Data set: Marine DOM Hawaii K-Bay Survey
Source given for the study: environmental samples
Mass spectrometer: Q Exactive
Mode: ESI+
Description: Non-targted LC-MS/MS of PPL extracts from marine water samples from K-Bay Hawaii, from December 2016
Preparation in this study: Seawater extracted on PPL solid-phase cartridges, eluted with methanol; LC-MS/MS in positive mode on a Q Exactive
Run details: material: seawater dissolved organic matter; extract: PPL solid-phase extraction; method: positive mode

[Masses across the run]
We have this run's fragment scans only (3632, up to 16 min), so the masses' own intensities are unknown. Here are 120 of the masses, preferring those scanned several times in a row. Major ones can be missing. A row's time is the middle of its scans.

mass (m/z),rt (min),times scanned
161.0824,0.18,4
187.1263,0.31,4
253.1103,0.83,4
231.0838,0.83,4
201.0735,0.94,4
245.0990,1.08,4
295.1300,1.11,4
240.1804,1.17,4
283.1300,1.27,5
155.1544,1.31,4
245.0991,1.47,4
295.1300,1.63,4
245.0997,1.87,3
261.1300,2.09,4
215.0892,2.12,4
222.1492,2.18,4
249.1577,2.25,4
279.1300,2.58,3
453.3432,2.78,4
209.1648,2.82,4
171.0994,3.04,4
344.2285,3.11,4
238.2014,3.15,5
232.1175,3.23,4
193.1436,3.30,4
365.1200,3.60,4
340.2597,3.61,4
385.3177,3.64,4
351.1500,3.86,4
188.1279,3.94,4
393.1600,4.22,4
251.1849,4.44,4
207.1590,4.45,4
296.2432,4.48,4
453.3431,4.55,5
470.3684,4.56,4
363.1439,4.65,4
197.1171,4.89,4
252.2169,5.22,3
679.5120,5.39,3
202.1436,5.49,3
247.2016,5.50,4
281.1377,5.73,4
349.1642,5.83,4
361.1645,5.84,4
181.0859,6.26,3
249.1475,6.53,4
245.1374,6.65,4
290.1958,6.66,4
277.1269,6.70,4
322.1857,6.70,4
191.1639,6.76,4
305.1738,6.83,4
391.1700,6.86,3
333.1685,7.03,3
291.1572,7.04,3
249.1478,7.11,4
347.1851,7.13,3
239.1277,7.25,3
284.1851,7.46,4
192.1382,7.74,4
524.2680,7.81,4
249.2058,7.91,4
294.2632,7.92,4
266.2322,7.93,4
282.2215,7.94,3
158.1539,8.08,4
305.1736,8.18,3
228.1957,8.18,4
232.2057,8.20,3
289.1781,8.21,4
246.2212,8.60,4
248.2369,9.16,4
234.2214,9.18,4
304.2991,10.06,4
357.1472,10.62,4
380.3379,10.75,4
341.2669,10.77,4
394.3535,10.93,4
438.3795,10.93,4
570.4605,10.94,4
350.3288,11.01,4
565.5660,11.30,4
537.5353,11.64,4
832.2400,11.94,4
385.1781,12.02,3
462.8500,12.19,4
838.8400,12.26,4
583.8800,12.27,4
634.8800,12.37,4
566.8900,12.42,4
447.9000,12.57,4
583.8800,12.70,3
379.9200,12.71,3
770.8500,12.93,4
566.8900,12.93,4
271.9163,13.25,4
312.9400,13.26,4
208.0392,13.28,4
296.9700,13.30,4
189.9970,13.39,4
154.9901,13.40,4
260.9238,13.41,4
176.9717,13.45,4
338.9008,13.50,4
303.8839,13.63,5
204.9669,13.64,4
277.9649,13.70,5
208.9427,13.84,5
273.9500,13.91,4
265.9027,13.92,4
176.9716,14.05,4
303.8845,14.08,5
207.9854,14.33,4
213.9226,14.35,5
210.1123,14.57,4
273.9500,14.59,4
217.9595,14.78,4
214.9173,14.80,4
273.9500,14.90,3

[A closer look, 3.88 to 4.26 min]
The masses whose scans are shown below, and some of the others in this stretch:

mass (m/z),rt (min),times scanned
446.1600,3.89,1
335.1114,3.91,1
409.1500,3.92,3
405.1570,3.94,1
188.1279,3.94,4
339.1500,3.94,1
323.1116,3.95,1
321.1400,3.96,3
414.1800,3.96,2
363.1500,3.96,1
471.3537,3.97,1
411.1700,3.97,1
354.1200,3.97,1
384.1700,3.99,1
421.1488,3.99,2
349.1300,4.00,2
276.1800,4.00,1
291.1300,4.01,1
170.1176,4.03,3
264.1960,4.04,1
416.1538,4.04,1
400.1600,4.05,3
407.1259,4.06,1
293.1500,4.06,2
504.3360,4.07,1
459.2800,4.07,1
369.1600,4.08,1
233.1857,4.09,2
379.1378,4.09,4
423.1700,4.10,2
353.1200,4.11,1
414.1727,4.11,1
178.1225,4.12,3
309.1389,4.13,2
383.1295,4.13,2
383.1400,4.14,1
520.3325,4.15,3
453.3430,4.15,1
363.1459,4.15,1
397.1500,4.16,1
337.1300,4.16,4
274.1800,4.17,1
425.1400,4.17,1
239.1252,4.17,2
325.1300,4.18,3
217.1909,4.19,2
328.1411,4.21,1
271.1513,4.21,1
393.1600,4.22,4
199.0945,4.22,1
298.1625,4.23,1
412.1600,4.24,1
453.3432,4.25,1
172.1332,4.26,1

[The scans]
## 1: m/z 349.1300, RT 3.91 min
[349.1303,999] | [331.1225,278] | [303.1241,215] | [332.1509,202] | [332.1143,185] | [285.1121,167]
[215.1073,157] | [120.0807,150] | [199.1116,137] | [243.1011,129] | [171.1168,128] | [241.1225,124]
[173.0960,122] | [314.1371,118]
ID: Neutral losses: CH2O2 to 303.1241. Small ions: 171.1168 C13H15+, 120.0807 C8H10N+. Possible markers: 120.0807 (phenylalanine immonium).

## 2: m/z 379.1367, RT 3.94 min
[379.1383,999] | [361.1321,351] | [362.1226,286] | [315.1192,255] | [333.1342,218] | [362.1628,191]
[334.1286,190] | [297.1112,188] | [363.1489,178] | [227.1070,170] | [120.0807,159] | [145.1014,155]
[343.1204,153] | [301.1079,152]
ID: Neutral losses: CH2O2 + H2O to 315.1192. Small ions: 145.1014 C11H13+, 120.0807 C8H10N+. Possible markers: 120.0807 (phenylalanine immonium).

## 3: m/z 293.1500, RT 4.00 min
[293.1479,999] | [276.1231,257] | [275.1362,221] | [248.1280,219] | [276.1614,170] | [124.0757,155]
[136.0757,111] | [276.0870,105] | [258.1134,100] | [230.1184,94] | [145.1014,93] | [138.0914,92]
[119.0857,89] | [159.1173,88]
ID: Ion C15H21N2O4+, likely [M+H]+ of C15H20N2O4; structure open. Estimated probability 0.87.
Candidates, with the chance of each:
Fusarochromanone, CC1(C)CC(=O)c2c(ccc(C(=O)CC(N)CO)c2N)O1 as [M+H]+ 0.21
Bripiodionen, CC(C)C1OC(=C2C(=O)C(CC(N)=O)N=C2O)C=CC1C as [M+H]+ 0.09
Ribaline, Cn1c2c(c(=O)c3cc(O)ccc31)CC(C(C)(C)O)O2 as [M+NH4]+ 0.03
something else 0.67
Peaks:
119.0857: C9H11+
124.0757: C7H10NO+
136.0757: C8H10NO+
138.0914: C8H12NO+
145.1014: C11H13+
159.1173: C12H15+
230.1184: C14H16NO2+ loss of CH5NO2
248.1280: C14H18NO3+ loss of CH3NO
258.1134: C15H16NO3+ loss of H2O + NH3
276.1231: C15H18NO4+ loss of NH3
293.1479: C15H21N2O4+ (precursor)

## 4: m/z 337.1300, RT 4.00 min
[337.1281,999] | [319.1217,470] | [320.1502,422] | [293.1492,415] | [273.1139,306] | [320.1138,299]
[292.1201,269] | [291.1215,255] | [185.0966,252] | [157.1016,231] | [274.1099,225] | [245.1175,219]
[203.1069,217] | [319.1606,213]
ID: Probably not a sample metabolite as such: calcium adduct ion, CaC14H23N3O4+. Estimated probability 0.70.

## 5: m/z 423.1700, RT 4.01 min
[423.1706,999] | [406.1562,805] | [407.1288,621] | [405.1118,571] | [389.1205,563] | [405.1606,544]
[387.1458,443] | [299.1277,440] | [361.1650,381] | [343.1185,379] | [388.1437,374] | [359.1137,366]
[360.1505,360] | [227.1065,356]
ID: Neutral losses: H2O to 405.1606.

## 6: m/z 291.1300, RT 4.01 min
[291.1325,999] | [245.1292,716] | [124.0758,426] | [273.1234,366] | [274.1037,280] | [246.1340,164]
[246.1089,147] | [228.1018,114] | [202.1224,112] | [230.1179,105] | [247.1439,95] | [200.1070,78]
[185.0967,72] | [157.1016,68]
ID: Neutral losses: NH3 to 274.1037, CH3NO to 246.1089.

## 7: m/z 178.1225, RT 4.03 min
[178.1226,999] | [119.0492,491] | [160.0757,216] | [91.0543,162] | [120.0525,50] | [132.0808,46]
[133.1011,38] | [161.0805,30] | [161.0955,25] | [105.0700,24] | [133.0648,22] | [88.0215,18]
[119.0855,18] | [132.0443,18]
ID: Ion C11H16NO+, likely [M]+ of C11H16NO; structure open. Estimated probability 0.73.
Candidates for C11H16NO [M]+, with the chance of each:
(2-formylphenyl)methyl-trimethylazanium, C[N+](C)(C)Cc1ccccc1C=O 0.18
(3-formylphenyl)methyl-trimethylazanium, C[N+](C)(C)Cc1cccc(C=O)c1 0.05
trimethyl(phenacyl)azanium, C[N+](C)(C)CC(=O)c1ccccc1 0.03
something else 0.74
Peaks:
91.0543: C7H7+ loss of C4H9NO
105.0700: C8H9+ loss of C3H7NO
119.0492: C8H7O+ loss of C3H9N
132.0808: C9H10N+ loss of C2H6O
133.0648: C9H9O+ loss of C2H7N
133.1011: C10H13+ loss of CH3NO
161.0955: C11H13O+ loss of NH3
178.1226: C11H16NO+ (precursor)

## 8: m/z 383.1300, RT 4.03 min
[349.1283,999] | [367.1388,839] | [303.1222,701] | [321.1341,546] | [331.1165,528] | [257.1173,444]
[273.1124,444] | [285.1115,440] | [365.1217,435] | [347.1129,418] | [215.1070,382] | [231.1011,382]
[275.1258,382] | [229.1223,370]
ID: Likely metal adduct ion. Estimated probability 0.66.

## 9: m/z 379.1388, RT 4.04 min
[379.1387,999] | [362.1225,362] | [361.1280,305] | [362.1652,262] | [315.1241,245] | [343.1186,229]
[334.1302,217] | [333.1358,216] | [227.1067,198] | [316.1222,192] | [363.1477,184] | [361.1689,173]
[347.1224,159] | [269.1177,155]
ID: Neutral losses: H2O to 361.1280, 2 H2O to 343.1186, CH2O2 + H2O to 315.1241.

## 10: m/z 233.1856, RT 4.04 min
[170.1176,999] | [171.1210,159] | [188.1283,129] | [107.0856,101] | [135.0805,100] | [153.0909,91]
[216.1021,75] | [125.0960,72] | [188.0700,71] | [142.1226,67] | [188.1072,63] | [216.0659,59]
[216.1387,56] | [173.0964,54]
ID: Ion C11H25N2O3+, likely [M+NH4]+ of C11H21NO3; structure open. Estimated probability 0.83.
Candidates for C11H21NO3 [M+NH4]+, with the chance of each:
ethyl 9-amino-9-oxononanoate, CCOC(=O)CCCCCCCC(N)=O 0.41
CN(C)C(=O)CCCCCCCC(=O)O (in silico) 0.03
something else 0.56
Peaks:
107.0856: C8H11+
125.0960: C8H13O+
142.1226: C8H16NO+ loss of C3H9NO2
170.1176: C9H16NO2+
188.1283: C9H18NO3+ loss of C2H7N

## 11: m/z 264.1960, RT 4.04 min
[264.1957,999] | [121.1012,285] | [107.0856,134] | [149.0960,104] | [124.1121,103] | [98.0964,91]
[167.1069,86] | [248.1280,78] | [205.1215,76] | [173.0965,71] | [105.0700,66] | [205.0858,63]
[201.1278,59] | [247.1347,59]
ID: Ion C16H26NO2+, likely [M+H]+ of C16H25NO2; structure open. Estimated probability 0.76.
Peaks:
98.0964: C6H12N+
105.0700: C8H9+
107.0856: C8H11+
121.1012: C9H13+
124.1121: C8H14N+
149.0960: C10H13O+
167.1069: C10H15O2+ loss of C6H11N
201.1278: C14H17O+
205.1215: C13H17O2+ loss of C3H9N
264.1957: C16H26NO2+ (precursor)

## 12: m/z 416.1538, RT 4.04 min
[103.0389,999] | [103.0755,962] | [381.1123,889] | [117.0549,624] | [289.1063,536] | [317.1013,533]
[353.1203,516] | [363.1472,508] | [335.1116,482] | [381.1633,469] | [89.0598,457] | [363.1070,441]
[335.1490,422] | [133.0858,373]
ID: Ion formula probably C18H26NO10+. A better scan would help confirm this. Estimated probability 0.55.
Peaks:
89.0598: C4H9O2+
103.0389: C4H7O3+
103.0755: C5H11O2+
117.0549: C5H9O3+
133.0858: C6H13O3+
289.1063: C16H17O5+
317.1013: C17H17O6+
335.1116: C17H19O7+
363.1070: C18H19O8+ loss of 2 H2O + NH3

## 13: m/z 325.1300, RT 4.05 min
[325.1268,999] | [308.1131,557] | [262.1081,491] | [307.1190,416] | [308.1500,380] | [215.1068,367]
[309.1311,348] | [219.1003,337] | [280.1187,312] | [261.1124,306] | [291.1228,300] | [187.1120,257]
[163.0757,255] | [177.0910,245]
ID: Probably not a sample metabolite as such: calcium adduct ion, CaC13H23N3O4+. Estimated probability 0.70.

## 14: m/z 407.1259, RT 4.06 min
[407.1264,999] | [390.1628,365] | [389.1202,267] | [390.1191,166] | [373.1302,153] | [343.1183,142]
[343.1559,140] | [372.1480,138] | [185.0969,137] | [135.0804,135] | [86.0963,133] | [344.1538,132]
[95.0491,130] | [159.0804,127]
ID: Small ions: 86.0963 C5H12N+. Possible markers: 86.0963 (leucine or isoleucine immonium).

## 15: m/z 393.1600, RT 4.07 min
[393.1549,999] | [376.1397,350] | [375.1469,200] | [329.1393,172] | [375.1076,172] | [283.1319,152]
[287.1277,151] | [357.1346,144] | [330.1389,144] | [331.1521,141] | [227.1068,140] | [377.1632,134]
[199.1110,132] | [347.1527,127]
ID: Unassigned.

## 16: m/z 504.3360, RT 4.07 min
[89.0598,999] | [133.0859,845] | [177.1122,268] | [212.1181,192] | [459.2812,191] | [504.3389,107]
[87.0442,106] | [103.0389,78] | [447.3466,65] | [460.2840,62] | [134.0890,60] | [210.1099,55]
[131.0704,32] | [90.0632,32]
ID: Tentatively CCOCCOCCOCCOCCOCCOCCOCCOCCOCCOCCO (C22H46O11, [M+NH4]+). Estimated probability 0.61. Likely class: Organooxygen compounds.
Candidates for C22H46O11 [M+NH4]+, with the chance of each:
CCOCCOCCOCCOCCOCCOCCOCCOCCOCCOCCO 0.61
OCCOCCOCCOCCOCCCCOCCOCCOCCOCCOCCO 0.03
something else 0.36
Peaks:
87.0442: C4H7O2+
89.0598: C4H9O2+
103.0389: C4H7O3+
133.0859: C6H13O3+
177.1122: C8H17O4+
459.2812: C20H43O11+ loss of C2H7N
504.3389: C22H50NO11+ (precursor)

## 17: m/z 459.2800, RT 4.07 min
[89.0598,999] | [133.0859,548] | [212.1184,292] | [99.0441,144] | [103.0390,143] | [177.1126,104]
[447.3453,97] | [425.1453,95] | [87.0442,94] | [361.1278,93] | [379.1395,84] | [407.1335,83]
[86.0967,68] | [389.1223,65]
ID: [M+H]+ of C20H42O11, probably decaethylene glycol, OCCOCCOCCOCCOCCOCCOCCOCCOCCOCCO. Estimated probability 0.83. Likely class: Organooxygen compounds.
Candidates for C20H42O11 [M+H]+, with the chance of each:
decaethylene glycol, OCCOCCOCCOCCOCCOCCOCCOCCOCCOCCO 0.83
something else 0.17
Peaks:
87.0442: C4H7O2+
89.0598: C4H9O2+ (*CCOCCO)
99.0441: C5H7O2+
103.0390: C4H7O3+
133.0859: C6H13O3+ (*CCOCCOCCO)
177.1126: C8H17O4+ (*CCOCCOCCOCCO)
212.1184: C15H16O+•

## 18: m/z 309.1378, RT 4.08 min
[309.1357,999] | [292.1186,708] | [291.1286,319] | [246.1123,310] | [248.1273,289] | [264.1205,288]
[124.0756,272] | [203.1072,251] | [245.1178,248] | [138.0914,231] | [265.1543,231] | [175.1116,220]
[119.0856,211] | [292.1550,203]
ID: Neutral losses: H2O to 291.1286. Small ions: 119.0856 C9H11+.

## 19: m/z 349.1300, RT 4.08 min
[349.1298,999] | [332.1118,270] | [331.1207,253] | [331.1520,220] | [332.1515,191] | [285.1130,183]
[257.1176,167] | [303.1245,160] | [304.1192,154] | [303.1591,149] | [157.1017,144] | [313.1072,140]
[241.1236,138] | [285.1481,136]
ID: Ion formula probably C18H21O7+. A better scan would help confirm this. Estimated probability 0.74.
Peaks:
157.1017: C12H13+
241.1236: C16H17O2+
257.1176: C16H17O3+ loss of C2H4O4
285.1130: C17H17O4+ loss of CH2O2 + H2O
303.1245: C17H19O5+ loss of CH2O2
313.1072: C18H17O5+ loss of 2 H2O
349.1298: C18H21O7+ (precursor)

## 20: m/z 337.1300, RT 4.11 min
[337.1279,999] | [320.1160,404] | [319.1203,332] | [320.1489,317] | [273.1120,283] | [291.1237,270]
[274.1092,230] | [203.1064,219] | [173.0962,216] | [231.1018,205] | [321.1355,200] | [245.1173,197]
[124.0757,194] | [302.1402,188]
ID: Probably not a sample metabolite as such: calcium adduct ion, CaC14H23N3O4+. Estimated probability 0.70.

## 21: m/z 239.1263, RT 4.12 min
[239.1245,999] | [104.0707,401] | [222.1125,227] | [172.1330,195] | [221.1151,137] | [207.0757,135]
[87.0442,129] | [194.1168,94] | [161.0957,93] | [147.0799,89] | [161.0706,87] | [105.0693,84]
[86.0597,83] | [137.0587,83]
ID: Neutral losses: H2O to 221.1151. Small ions: 105.0693 C8H9+, 104.0707 C4H10NO2+, 87.0442 C4H7O2+, 86.0597 C4H8NO+.

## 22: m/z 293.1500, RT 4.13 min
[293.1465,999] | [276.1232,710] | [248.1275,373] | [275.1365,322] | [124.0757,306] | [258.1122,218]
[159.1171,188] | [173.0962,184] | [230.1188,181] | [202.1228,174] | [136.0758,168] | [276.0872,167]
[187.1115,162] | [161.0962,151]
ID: Neutral losses: NH3 to 276.1232, H2O + NH3 to 258.1122, CH3NO to 248.1275. Small ions: 159.1171 C12H15+.

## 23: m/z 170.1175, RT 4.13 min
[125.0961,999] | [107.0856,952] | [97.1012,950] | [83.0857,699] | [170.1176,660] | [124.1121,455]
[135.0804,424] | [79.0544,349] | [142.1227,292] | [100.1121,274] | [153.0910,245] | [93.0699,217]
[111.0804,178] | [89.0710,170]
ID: The ion is C9H16NO2+. Estimated probability 1.00.
Peaks:
79.0544: C6H7+ loss of C3H9NO2
83.0857: C6H11+ loss of C3H5NO2
93.0699: C7H9+ loss of C2H7NO2
97.1012: C7H13+ loss of C2H3NO2
100.1121: C6H14N+ loss of C3H2O2
107.0856: C8H11+ loss of CH5NO2
111.0804: C7H11O+ loss of C2H5NO
124.1121: C8H14N+ loss of CH2O2
125.0961: C8H13O+ loss of CH3NO
135.0804: C9H11O+ loss of H2O + NH3
142.1227: C8H16NO+ loss of CO
153.0910: C9H13O2+ loss of NH3
170.1176: C9H16NO2+ (precursor)

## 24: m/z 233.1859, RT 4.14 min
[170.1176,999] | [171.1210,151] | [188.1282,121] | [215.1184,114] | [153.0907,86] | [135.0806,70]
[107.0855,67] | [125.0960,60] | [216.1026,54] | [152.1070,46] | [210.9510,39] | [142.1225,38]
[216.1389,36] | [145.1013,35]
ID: Ion C11H25N2O3+, likely [M+NH4]+ of C11H21NO3; structure open. Estimated probability 0.84.
Candidates for C11H21NO3 [M+NH4]+, with the chance of each:
ethyl 9-amino-9-oxononanoate, CCOC(=O)CCCCCCCC(N)=O 0.41
CN(C)C(=O)CCCCCCCC(=O)O (in silico) 0.03
something else 0.56
Peaks:
107.0855: C8H11+
125.0960: C8H13O+
152.1070: C9H14NO+
170.1176: C9H16NO2+
188.1282: C9H18NO3+ loss of C2H7N

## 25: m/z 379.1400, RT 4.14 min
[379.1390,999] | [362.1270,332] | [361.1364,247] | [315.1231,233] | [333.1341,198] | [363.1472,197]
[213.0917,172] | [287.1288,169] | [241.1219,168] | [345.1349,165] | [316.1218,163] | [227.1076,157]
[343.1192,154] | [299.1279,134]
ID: Ion C19H23O8+, likely [M+H]+ of C19H22O8; structure open. A better scan would help confirm this. Estimated probability 0.74.
Peaks:
213.0917: C14H13O2+
227.1076: C15H15O2+
241.1219: C16H17O2+
287.1288: C17H19O4+ loss of C2H4O4
299.1279: C18H19O4+ loss of CH4O4
315.1231: C18H19O5+ loss of CH2O2 + H2O
333.1341: C18H21O6+ loss of CH2O2
343.1192: C19H19O6+ loss of 2 H2O
379.1390: C19H23O8+ (precursor)

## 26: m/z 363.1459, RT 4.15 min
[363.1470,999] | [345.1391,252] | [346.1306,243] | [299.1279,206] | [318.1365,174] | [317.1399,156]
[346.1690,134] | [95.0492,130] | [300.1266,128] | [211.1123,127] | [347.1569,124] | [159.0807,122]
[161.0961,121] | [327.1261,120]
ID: Ion C19H23O7+, likely [M+H]+ of C19H22O7; structure open. Estimated probability 0.82.
Peaks:
95.0492: C6H7O+
159.0807: C11H11O+
161.0961: C11H13O+
211.1123: C15H15O+
299.1279: C18H19O4+ loss of CH2O2 + H2O
317.1399: C18H21O5+ loss of CH2O2
363.1470: C19H23O7+ (precursor)

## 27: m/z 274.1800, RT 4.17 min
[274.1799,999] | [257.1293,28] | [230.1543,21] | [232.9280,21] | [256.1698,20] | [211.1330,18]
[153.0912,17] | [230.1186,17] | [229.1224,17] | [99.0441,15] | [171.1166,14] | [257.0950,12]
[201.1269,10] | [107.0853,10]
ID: Ion formula probably C17H24NO2+. Estimated probability 0.84.
Peaks:
99.0441: C5H7O2+
107.0853: C8H11+
153.0912: C9H13O2+
171.1166: C13H15+
201.1269: C14H17O+ loss of C3H7NO
229.1224: C15H17O2+ loss of C2H7N
230.1186: C14H16NO2+ loss of C3H8
230.1543: C15H20NO+ loss of C2H4O
256.1698: C17H22NO+ loss of H2O
274.1799: C17H24NO2+ (precursor)

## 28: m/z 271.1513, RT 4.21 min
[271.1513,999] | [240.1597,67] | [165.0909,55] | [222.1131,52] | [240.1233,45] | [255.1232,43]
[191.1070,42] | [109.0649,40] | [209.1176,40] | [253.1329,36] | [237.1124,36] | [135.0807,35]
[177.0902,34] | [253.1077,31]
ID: No annotation.

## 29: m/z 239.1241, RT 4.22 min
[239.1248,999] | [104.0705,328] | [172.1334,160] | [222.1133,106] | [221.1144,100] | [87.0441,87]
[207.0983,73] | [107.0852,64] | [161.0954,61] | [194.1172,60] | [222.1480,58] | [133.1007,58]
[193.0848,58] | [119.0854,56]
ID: Ion formula probably C11H20NaO4+. The call may need more than this one scan.

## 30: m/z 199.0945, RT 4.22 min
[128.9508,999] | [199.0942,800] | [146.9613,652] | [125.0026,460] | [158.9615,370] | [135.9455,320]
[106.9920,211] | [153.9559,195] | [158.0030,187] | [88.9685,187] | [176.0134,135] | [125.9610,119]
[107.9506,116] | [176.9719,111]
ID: The ion is C8H16NaO4+. This ion alone may not settle the call. Much of the strong signal is not assigned to this ion.

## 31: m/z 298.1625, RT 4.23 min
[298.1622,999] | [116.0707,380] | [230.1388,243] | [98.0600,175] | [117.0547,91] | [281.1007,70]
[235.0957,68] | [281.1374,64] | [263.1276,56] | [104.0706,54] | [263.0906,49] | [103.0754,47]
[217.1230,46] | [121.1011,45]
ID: Neutral losses: NH3 to 281.1374. Formula candidates: C15H24NO5+, score 0.83; C13H25NNaO5+, score 0.09. Assuming C15H24NO5+: assigned product ions: 281.1374 C15H21O5+, 263.1276 C15H19O4+, 235.0957 C13H15O4+, 230.1388 C11H20NO4+, 217.1230 C14H17O2+, 121.1011 C9H13+, 117.0547 C5H9O3+, 116.0707 C5H10NO2+, 104.0706 C4H10NO2+, 103.0754 C5H11O2+, 98.0600 C5H8NO+.

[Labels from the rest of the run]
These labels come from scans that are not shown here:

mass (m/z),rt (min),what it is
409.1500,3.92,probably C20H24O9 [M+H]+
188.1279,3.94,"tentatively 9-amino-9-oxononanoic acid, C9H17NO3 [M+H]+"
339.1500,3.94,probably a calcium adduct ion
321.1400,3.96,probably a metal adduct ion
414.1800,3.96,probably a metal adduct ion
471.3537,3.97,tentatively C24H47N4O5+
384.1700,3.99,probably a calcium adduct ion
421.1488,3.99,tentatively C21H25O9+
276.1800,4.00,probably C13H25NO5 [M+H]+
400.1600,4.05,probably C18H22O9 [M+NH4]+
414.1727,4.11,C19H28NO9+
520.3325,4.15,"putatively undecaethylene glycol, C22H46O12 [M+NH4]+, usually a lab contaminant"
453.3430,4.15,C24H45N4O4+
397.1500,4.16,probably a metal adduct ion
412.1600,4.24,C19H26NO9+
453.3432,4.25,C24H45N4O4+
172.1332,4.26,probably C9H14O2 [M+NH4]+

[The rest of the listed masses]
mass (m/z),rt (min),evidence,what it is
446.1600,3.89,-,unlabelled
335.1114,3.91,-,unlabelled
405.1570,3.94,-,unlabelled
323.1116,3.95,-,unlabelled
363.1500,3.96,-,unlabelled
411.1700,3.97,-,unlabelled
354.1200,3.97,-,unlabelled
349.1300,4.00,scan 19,tentatively C18H21O7+
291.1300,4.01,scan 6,unlabelled
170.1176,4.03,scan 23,C9H16NO2+
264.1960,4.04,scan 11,probably C16H25NO2 [M+H]+
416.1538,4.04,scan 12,tentatively C18H26NO10+
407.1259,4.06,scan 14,unlabelled
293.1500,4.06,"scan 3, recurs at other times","probably C15H20N2O4 [M+H]+ (perhaps background, or a peak's tail)"
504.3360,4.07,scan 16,"tentatively CCOCCOCCOCCOCCOCCOCCOCCOCCOCCOCCO, C22H46O11 [M+NH4]+, usually a lab contaminant"
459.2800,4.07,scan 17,"likely decaethylene glycol, C20H42O11 [M+H]+, usually a lab contaminant"
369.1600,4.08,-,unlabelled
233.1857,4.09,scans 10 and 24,probably C11H21NO3 [M+NH4]+
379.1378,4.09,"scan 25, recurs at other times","probably C19H22O8 [M+H]+ (perhaps background, or a peak's tail)"
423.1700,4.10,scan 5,unlabelled
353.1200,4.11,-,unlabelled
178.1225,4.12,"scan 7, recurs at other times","probably C11H16NO [M]+ (perhaps background, or a peak's tail)"
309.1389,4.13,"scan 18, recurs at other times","unlabelled (perhaps background, or a peak's tail)"
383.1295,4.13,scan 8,probably a metal adduct ion
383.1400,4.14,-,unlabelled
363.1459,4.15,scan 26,probably C19H22O7 [M+H]+
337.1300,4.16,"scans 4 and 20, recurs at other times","probably a calcium adduct ion (perhaps background, or a peak's tail)"
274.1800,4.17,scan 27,tentatively C17H24NO2+
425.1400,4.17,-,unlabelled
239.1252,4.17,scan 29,tentatively C11H20NaO4+
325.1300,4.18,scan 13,probably a calcium adduct ion
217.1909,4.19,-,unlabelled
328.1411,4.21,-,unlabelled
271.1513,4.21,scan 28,unlabelled
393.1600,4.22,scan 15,unlabelled
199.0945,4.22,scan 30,probably C8H16NaO4+ (the spectrum may be mixed)
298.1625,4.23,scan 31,unlabelled